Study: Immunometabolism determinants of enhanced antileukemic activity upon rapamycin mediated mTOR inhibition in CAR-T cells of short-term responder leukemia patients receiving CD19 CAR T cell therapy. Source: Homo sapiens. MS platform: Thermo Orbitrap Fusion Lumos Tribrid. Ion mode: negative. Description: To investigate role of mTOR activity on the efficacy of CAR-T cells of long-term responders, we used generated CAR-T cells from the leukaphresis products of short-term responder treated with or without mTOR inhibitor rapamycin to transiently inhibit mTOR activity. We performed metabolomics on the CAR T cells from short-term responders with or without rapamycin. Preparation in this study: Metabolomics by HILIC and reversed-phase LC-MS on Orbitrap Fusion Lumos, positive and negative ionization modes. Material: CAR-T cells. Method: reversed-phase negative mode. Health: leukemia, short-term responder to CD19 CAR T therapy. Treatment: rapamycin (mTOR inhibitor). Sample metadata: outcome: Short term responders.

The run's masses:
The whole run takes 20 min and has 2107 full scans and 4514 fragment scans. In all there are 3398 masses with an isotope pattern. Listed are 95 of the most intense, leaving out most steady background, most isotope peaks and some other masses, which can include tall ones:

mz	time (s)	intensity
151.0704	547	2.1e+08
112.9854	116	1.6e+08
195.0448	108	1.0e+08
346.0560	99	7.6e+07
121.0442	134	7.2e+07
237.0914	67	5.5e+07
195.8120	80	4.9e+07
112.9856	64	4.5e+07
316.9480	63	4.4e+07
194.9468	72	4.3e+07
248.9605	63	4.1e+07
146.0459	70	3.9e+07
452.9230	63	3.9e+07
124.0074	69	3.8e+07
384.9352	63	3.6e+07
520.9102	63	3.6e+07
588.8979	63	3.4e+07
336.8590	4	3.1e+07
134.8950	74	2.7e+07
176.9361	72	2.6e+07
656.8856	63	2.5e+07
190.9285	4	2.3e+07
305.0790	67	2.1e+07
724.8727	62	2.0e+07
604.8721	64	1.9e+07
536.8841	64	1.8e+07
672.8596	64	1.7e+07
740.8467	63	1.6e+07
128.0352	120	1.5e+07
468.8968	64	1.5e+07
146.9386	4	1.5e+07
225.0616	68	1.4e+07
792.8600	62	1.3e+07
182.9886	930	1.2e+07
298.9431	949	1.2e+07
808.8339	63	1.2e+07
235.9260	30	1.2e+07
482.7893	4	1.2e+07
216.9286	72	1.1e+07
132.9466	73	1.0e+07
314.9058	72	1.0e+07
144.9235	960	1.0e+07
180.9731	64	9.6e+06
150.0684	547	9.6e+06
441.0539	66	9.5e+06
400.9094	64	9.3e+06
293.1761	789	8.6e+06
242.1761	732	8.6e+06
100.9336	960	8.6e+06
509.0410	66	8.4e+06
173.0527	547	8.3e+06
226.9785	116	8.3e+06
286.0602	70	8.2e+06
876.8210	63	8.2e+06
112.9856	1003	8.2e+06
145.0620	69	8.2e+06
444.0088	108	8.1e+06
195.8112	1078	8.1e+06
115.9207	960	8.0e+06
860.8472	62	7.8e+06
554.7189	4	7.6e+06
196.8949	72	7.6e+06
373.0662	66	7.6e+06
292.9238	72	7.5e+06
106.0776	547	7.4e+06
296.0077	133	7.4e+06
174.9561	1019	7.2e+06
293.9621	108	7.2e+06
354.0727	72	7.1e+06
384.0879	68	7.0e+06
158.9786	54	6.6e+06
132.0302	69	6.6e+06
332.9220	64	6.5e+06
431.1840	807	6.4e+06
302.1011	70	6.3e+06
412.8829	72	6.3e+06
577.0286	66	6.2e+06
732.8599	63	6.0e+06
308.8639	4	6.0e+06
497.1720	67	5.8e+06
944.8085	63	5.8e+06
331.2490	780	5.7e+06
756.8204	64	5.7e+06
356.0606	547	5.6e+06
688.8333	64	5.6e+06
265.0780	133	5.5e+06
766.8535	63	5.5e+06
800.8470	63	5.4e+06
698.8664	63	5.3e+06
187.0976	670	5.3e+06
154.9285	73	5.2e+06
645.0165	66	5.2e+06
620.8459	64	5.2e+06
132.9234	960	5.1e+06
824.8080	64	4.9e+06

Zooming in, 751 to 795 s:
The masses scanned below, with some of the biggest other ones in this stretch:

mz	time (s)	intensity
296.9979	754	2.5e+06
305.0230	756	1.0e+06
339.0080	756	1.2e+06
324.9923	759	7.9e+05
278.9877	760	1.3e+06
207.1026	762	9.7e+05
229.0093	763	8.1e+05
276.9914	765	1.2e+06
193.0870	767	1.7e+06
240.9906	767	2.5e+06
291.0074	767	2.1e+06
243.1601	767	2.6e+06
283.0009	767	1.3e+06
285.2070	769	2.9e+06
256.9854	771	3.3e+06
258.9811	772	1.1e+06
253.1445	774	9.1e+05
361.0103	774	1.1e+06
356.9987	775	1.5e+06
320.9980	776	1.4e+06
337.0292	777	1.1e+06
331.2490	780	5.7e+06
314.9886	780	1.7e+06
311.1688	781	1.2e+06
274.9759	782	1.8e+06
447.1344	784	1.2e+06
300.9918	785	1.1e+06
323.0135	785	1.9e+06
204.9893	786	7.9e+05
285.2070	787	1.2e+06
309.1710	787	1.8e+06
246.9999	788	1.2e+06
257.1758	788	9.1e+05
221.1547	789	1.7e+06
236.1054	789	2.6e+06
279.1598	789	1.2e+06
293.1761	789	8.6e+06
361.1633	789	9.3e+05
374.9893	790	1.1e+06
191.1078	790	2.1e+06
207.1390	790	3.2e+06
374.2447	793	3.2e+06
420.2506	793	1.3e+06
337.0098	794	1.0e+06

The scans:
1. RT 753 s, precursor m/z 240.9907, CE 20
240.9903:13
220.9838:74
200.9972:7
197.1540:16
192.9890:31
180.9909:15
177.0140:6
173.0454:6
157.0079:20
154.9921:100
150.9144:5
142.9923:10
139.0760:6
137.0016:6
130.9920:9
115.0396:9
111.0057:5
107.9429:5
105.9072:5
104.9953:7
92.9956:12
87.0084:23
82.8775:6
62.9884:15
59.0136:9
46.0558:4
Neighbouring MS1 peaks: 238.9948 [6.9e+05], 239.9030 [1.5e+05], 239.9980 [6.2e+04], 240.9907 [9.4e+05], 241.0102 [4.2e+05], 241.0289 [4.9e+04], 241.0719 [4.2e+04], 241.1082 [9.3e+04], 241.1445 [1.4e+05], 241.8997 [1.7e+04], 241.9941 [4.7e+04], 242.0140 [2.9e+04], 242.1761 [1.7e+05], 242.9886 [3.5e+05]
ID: Mass differences fit HF to 220.9838.

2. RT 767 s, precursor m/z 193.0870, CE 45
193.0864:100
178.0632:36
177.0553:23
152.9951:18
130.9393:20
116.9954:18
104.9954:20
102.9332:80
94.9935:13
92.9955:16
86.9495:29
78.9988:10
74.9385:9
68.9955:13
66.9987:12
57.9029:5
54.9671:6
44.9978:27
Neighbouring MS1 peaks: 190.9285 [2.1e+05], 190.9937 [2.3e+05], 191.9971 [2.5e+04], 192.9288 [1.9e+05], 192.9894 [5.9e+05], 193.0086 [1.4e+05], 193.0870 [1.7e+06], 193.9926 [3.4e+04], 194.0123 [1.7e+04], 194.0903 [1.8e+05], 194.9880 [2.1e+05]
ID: Likely formula C11H14O3 ([M-H]-, ion C11H13O3-). Some main peaks are unassigned, so the spectrum may be mixed.

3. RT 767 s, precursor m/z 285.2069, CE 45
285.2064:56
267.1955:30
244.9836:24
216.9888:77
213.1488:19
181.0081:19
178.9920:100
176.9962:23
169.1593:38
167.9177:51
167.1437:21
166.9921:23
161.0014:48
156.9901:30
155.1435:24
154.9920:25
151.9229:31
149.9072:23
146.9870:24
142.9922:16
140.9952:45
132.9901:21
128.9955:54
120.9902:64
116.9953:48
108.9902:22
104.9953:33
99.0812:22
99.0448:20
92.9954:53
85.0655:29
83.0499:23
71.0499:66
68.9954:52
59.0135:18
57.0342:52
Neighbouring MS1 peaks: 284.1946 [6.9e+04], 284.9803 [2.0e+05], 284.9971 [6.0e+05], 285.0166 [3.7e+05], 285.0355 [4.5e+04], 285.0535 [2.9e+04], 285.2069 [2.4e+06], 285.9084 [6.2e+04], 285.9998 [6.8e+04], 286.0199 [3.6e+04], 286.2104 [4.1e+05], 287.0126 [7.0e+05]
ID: The ion is C16H29O4-. Some main peaks are unassigned, so the spectrum may be mixed.

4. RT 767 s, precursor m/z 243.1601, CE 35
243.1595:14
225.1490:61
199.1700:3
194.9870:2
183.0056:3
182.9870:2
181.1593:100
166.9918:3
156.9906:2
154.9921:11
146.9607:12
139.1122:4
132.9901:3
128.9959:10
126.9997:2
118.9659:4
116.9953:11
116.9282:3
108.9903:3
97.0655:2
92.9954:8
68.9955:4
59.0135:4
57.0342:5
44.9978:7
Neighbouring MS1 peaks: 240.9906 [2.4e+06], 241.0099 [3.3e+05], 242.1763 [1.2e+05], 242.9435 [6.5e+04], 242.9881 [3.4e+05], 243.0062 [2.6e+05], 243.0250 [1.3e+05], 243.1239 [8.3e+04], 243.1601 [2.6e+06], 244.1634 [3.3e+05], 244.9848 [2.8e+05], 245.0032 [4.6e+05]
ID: Likely formula C13H24O4 ([M-H]-, ion C13H23O4-). Likely class: Fatty Acyls.
Structure candidates for C13H24O4 [M-H]-, most likely first: Brassylic acid, O=C(O)CCCCCCCCCCCC(=O)O (14%) | not listed (86%)
Assigned peaks: 44.9978 = CHO2- | 57.0342 = C3H5O- | 59.0135 = C2H3O2- | 181.1593 = C12H21O- | 225.1490 = C13H21O3- | 243.1595 = C13H23O4- (precursor)

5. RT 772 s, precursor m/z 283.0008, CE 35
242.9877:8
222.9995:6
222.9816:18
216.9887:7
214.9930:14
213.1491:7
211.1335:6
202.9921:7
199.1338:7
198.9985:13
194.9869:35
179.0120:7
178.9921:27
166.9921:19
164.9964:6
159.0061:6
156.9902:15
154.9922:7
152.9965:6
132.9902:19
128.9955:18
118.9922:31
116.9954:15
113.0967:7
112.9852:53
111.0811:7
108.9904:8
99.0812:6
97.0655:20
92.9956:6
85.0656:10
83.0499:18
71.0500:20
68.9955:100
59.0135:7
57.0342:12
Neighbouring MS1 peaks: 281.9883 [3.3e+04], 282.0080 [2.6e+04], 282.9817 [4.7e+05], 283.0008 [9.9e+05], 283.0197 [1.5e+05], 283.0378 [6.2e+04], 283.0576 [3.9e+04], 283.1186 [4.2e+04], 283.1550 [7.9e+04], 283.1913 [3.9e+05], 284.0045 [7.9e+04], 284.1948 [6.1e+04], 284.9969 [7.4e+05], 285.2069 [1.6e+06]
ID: Unassigned. The spectrum may be mixed.

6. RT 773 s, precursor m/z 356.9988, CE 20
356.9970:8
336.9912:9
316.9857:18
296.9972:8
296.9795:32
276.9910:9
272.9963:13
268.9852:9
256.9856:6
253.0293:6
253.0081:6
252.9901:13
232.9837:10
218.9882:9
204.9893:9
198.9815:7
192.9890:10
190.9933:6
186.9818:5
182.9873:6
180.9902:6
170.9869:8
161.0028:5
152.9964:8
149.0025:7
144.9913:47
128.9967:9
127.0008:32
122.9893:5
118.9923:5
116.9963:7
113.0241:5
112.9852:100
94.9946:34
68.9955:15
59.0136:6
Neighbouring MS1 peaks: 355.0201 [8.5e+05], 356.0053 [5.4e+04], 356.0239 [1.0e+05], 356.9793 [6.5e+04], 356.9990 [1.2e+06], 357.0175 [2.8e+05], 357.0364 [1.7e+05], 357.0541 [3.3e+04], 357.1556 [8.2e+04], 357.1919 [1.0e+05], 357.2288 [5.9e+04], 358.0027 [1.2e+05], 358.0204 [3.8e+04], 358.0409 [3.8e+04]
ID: Not annotated.

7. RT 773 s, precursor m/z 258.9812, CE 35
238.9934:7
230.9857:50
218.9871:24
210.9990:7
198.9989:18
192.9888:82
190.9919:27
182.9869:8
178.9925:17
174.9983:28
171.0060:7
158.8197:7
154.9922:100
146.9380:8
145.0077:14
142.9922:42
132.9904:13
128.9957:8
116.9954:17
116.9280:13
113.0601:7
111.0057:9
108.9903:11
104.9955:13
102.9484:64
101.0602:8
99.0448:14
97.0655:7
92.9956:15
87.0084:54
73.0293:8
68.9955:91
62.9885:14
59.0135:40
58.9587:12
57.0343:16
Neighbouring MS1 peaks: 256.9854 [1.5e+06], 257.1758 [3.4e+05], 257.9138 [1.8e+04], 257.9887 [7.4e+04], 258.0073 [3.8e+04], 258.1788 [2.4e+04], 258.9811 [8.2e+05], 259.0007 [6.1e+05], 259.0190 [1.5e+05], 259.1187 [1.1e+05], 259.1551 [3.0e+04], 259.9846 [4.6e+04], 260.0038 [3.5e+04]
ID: Mass differences fit CO to 230.9857. The spectrum may be mixed.

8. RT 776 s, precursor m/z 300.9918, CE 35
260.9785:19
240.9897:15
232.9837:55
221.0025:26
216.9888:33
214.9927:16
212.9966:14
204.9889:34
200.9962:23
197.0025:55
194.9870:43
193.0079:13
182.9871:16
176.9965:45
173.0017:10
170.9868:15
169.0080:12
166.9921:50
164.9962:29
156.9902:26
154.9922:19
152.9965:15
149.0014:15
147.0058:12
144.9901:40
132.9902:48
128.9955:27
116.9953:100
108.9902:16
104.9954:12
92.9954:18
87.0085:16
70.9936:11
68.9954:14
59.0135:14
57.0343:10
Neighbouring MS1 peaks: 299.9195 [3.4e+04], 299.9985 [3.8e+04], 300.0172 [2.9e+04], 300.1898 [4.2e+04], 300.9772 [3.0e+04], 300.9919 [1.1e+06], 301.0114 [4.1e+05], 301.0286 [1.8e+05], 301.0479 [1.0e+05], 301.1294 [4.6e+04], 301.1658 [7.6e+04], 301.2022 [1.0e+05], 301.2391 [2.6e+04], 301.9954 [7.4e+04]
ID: Unknown.

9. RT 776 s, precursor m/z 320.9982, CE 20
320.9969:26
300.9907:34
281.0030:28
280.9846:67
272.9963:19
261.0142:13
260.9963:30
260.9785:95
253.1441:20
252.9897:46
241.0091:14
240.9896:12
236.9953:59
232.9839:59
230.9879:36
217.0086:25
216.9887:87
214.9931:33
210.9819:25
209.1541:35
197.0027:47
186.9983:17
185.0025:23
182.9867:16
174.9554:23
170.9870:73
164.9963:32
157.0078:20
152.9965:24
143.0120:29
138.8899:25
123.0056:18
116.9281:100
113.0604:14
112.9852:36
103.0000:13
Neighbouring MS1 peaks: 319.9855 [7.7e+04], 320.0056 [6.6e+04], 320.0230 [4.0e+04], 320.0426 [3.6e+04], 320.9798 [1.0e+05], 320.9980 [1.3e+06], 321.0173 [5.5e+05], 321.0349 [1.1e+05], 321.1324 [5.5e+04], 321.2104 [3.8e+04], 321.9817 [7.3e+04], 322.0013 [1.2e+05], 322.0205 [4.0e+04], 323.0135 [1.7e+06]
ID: Mass differences fit HF to 300.9907.

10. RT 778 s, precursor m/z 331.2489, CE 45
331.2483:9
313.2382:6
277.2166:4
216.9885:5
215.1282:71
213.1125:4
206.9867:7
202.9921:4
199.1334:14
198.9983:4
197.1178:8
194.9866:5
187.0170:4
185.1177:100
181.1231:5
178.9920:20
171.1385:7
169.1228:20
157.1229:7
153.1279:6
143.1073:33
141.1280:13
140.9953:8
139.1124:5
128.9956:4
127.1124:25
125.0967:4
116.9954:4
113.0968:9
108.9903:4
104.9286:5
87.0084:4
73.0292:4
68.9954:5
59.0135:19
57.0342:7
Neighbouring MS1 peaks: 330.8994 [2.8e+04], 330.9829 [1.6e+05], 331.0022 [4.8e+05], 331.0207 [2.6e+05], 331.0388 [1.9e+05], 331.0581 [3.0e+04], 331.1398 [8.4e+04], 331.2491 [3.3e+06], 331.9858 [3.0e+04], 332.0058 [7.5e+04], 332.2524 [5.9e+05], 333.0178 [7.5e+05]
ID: [M-H]- of C18H36O5; a weak lead is 10,11,12-trihydroxyoctadecanoic acid, CCCCCCC(O)C(O)C(O)CCCCCCCCC(=O)O or something close to it. Likely class: Fatty Acyls.
Structure candidates for C18H36O5 [M-H]-, most likely first: 10,11,12-trihydroxyoctadecanoic acid, CCCCCCC(O)C(O)C(O)CCCCCCCCC(=O)O (41%) | 9,11,12-trihydroxyoctadecanoic acid, CCCCCCC(O)C(O)CC(O)CCCCCCCC(=O)O (4%) | not listed (55%)
Assigned peaks: 57.0342 = C3H5O- | 59.0135 = C2H3O2- | 113.0968 = C7H13O- | 125.0967 = C8H13O- | 127.1124 = C8H15O- | 139.1124 = C9H15O- | 141.1280 = C9H17O- | 143.1073 = C8H15O2- | 153.1279 = C10H17O- | 157.1229 = C9H17O2- | 169.1228 = C10H17O2- | 171.1385 = C10H19O2- | 181.1231 = C11H17O2- | 185.1177 = C10H17O3- | 199.1334 = C11H19O3- | 215.1282 = C11H19O4- | 313.2382 = C18H33O4- | 331.2483 = C18H35O5- (precursor)

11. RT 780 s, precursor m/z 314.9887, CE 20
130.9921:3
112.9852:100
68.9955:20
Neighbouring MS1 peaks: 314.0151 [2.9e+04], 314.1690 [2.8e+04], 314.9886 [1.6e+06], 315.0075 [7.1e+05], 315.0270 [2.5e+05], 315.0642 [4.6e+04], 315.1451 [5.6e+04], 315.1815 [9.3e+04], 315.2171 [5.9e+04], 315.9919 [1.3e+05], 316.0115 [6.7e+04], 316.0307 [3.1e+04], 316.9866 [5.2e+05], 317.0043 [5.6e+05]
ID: Tentative composition C9H3F7NaO3-. This ion alone may not settle the call.
Assigned peaks: 112.9852 = C2F3O2-

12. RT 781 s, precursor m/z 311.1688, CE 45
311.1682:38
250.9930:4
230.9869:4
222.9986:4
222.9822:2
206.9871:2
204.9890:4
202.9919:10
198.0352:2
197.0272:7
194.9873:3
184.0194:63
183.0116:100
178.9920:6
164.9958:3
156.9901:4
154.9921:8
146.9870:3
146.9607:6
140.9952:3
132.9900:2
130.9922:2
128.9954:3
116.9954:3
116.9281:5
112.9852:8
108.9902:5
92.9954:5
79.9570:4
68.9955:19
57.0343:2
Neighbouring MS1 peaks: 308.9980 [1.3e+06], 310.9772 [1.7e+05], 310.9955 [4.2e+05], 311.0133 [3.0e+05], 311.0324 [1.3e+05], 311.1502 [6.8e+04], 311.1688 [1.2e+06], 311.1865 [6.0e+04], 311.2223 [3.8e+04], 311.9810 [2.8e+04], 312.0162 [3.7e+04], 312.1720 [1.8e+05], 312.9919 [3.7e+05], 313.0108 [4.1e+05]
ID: Likely formula C17H28O3S ([M-H]-, ion C17H27O3S-). Likely class: Benzene and substituted derivatives. A better scan would help confirm this.
Structure candidates for C17H28O3S [M-H]-, most likely first: 4-undecylbenzenesulfonic acid, CCCCCCCCCCCc1ccc(S(=O)(=O)O)cc1 (31%) | 4-undecan-3-ylbenzenesulfonic acid, CCCCCCCCC(CC)c1ccc(S(=O)(=O)O)cc1 (3%) | not listed (66%)
Assigned peaks: 183.0116 = C8H7O3S- | 184.0194 = C8H8O3S-• | 197.0272 = C9H9O3S- | 311.1682 = C17H27O3S- (precursor)

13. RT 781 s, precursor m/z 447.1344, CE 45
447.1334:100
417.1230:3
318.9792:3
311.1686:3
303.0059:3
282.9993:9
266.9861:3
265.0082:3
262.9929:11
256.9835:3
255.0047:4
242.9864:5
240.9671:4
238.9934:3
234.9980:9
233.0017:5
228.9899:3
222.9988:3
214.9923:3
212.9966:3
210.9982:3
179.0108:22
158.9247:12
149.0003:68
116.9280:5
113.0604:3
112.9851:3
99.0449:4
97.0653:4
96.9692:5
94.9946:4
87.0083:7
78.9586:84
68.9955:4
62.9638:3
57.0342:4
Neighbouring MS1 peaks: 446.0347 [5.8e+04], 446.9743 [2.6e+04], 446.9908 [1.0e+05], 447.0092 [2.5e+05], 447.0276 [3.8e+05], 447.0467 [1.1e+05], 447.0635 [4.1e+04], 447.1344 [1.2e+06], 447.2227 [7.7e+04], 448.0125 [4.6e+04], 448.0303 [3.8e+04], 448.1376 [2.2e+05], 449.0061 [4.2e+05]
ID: Unassigned.

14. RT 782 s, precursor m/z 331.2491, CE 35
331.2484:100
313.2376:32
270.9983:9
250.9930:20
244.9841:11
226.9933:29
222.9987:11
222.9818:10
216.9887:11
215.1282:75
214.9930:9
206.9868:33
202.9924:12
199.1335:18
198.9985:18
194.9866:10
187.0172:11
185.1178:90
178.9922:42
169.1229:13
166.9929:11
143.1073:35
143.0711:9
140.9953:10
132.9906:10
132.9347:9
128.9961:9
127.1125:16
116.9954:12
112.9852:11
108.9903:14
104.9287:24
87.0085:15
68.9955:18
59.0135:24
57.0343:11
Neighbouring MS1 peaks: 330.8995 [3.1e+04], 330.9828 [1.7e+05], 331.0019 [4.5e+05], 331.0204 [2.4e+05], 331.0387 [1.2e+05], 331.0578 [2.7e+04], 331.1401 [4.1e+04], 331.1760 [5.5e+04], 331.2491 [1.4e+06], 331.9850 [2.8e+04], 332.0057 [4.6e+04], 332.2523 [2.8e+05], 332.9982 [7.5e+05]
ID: [M-H]- of C18H36O5; a weak lead is 10,11,12-trihydroxyoctadecanoic acid, CCCCCCC(O)C(O)C(O)CCCCCCCCC(=O)O or something close to it. Likely class: Fatty Acyls.
Structure candidates for C18H36O5 [M-H]-, most likely first: 10,11,12-trihydroxyoctadecanoic acid, CCCCCCC(O)C(O)C(O)CCCCCCCCC(=O)O (28%) | 9,10,11-trihydroxyoctadecanoic acid, CCCCCCCC(O)C(O)C(O)CCCCCCCC(=O)O (5%) | not listed (67%)
Assigned peaks: 57.0343 = C3H5O- | 59.0135 = C2H3O2- | 87.0085 = C3H3O3- | 127.1125 = C8H15O- | 143.0711 = C7H11O3- | 143.1073 = C8H15O2- | 169.1229 = C10H17O2- | 185.1178 = C10H17O3- | 199.1335 = C11H19O3- | 215.1282 = C11H19O4- | 313.2376 = C18H33O4- | 331.2484 = C18H35O5- (precursor)

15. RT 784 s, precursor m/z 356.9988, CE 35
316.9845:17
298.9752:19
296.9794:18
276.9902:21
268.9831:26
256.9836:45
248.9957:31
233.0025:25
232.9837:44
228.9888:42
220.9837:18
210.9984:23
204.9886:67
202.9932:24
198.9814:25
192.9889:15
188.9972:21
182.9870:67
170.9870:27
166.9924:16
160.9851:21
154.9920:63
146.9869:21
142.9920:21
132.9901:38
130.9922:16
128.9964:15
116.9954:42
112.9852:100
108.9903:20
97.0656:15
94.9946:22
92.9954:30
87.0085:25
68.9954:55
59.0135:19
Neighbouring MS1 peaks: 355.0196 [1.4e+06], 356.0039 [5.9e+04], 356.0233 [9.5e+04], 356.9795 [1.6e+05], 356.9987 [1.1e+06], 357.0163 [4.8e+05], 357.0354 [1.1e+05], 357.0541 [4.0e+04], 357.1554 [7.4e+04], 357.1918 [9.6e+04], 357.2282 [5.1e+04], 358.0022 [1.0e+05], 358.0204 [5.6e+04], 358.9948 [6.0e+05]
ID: No annotation.

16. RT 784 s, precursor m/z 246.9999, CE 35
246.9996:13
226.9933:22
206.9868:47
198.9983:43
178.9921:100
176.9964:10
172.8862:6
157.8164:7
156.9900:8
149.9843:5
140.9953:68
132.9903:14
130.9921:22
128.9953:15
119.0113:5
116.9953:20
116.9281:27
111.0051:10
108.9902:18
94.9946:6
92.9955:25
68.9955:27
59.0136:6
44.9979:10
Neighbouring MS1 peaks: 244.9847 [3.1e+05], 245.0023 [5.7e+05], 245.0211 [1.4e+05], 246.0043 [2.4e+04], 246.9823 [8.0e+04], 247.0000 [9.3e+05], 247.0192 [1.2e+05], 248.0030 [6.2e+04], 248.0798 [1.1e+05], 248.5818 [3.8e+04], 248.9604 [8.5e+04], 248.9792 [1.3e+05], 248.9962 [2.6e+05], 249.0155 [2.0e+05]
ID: Likely formula C8H3F7O ([M-H]-, ion C8H2F7O-).
Structure candidates for C8H3F7O [M-H]-, most likely first: 4-fluoro-3,5-bis(trifluoromethyl)phenol, Oc1cc(C(F)(F)F)c(F)c(C(F)(F)F)c1 (10%) | 2-fluoro-3,5-bis(trifluoromethyl)phenol, Oc1cc(C(F)(F)F)cc(C(F)(F)F)c1F (8%) | 3-fluoro-4,5-bis(trifluoromethyl)phenol, Oc1cc(F)c(C(F)(F)F)c(C(F)(F)F)c1 (7%) | 2-fluoro-3,4-bis(trifluoromethyl)phenol, Oc1ccc(C(F)(F)F)c(C(F)(F)F)c1F (4%) | 3-fluoro-2,5-bis(trifluoromethyl)phenol, Oc1cc(C(F)(F)F)cc(F)c1C(F)(F)F (4%) | not listed (67%)
Assigned peaks: 68.9955 = CF3- | 92.9955 = C3F3- | 108.9902 = C3F3O- | 116.9953 = C5F3- | 119.0113 = C5H2F3- | 132.9903 = C5F3O- | 176.9964 = C7HF4O- | 226.9933 = C8HF6O- | 246.9996 = C8H2F7O- (precursor)

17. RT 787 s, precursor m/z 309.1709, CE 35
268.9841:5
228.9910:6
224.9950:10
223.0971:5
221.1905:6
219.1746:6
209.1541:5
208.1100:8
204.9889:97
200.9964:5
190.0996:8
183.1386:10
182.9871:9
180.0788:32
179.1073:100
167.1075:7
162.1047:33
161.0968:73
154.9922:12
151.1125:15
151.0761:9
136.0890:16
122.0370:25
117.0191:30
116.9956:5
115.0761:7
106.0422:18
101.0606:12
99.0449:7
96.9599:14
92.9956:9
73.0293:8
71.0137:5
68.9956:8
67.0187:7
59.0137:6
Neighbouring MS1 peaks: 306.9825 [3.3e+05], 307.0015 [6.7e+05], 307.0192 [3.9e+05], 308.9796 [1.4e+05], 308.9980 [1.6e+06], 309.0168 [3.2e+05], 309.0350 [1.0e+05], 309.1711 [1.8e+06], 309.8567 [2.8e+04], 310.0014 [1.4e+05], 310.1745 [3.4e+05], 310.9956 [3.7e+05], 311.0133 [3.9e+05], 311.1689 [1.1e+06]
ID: Likely formula C17H26O5 ([M-H]-, ion C17H25O5-).
Assigned peaks: 59.0137 = C2H3O2- | 67.0187 = C4H3O- | 71.0137 = C3H3O2- | 73.0293 = C3H5O2- | 99.0449 = C5H7O2- | 101.0606 = C5H9O2- | 106.0422 = C7H6O-• | 115.0761 = C6H11O2- | 117.0191 = C4H5O4- | 122.0370 = C7H6O2-• | 136.0890 = C9H12O-• | 151.0761 = C9H11O2- | 151.1125 = C10H15O- | 161.0968 = C11H13O- | 162.1047 = C11H14O-• | 167.1075 = C10H15O2- | 179.1073 = C11H15O2- | 180.0788 = C10H12O3-• | 183.1386 = C11H19O2- | 209.1541 = C13H21O2- | 219.1746 = C15H23O- | 221.1905 = C15H25O- | 223.0971 = C12H15O4-

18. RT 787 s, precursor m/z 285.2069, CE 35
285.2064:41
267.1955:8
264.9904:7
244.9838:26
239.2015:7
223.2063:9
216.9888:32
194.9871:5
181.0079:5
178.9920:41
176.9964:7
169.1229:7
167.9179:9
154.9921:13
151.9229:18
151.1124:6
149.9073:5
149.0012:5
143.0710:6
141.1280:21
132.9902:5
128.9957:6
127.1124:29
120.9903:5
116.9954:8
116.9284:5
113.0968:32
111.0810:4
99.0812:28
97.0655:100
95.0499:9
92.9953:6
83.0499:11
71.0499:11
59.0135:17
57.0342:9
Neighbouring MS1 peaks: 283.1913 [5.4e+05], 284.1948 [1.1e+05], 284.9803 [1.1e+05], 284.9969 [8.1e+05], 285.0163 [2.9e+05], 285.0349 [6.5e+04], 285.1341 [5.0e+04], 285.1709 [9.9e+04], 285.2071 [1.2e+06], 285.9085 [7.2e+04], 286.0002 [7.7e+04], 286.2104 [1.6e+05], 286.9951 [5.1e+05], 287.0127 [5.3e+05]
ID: The ion is C16H29O4-.
Assigned peaks: 57.0342 = C3H5O- | 59.0135 = C2H3O2- | 71.0499 = C4H7O- | 83.0499 = C5H7O- | 95.0499 = C6H7O- | 97.0655 = C6H9O- | 99.0812 = C6H11O- | 111.0810 = C7H11O- | 113.0968 = C7H13O- | 127.1124 = C8H15O- | 141.1280 = C9H17O- | 143.0710 = C7H11O3- | 151.1124 = C10H15O- | 169.1229 = C10H17O2- | 223.2063 = C15H27O- | 239.2015 = C15H27O2- | 267.1955 = C16H27O3- | 285.2064 = C16H29O4- (precursor)

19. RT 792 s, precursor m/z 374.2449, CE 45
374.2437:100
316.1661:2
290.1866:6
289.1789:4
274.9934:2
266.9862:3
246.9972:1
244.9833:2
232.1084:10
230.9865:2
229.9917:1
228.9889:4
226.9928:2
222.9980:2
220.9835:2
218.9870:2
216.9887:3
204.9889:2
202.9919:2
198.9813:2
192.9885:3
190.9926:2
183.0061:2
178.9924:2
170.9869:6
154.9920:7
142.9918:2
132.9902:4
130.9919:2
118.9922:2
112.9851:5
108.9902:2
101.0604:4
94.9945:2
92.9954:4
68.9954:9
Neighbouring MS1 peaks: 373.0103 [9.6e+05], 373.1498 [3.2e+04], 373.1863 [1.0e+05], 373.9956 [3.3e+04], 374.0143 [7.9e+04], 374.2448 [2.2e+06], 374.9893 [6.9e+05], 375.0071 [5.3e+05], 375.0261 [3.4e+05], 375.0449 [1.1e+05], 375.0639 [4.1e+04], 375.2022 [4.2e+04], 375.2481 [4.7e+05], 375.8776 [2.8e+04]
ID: Tentative composition C21H32N3O3-.

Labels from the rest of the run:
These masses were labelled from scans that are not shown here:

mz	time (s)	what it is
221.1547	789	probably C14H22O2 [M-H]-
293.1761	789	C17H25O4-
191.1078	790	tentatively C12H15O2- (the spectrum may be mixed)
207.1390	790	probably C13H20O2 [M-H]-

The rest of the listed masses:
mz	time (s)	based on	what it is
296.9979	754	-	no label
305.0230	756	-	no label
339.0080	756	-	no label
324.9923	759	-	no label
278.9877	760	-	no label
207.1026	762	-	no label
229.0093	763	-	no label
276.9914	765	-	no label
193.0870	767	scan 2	probably C11H14O3 [M-H]- (the spectrum may be mixed)
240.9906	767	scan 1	no label
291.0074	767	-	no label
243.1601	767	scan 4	probably C13H24O4 [M-H]-
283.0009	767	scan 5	no label
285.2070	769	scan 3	probably C16H29O4- (the spectrum may be mixed)
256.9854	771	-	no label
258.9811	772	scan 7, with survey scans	probably an isotope peak of 256.9854
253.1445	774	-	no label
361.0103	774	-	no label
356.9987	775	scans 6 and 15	no label
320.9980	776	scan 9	no label
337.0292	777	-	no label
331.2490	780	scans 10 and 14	tentatively 10,11,12-trihydroxyoctadecanoic acid or an isomer, C18H36O5 [M-H]-
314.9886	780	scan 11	tentatively C9H3F7NaO3-
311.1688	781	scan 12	probably C17H28O3S [M-H]-
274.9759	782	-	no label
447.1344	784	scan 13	no label
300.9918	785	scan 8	no label
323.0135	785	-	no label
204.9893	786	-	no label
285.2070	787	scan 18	C16H29O4-
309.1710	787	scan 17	probably C17H26O5 [M-H]-
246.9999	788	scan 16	probably C8H3F7O [M-H]-
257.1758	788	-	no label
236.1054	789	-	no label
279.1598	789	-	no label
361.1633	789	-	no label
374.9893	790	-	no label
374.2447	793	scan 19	tentatively C21H32N3O3-
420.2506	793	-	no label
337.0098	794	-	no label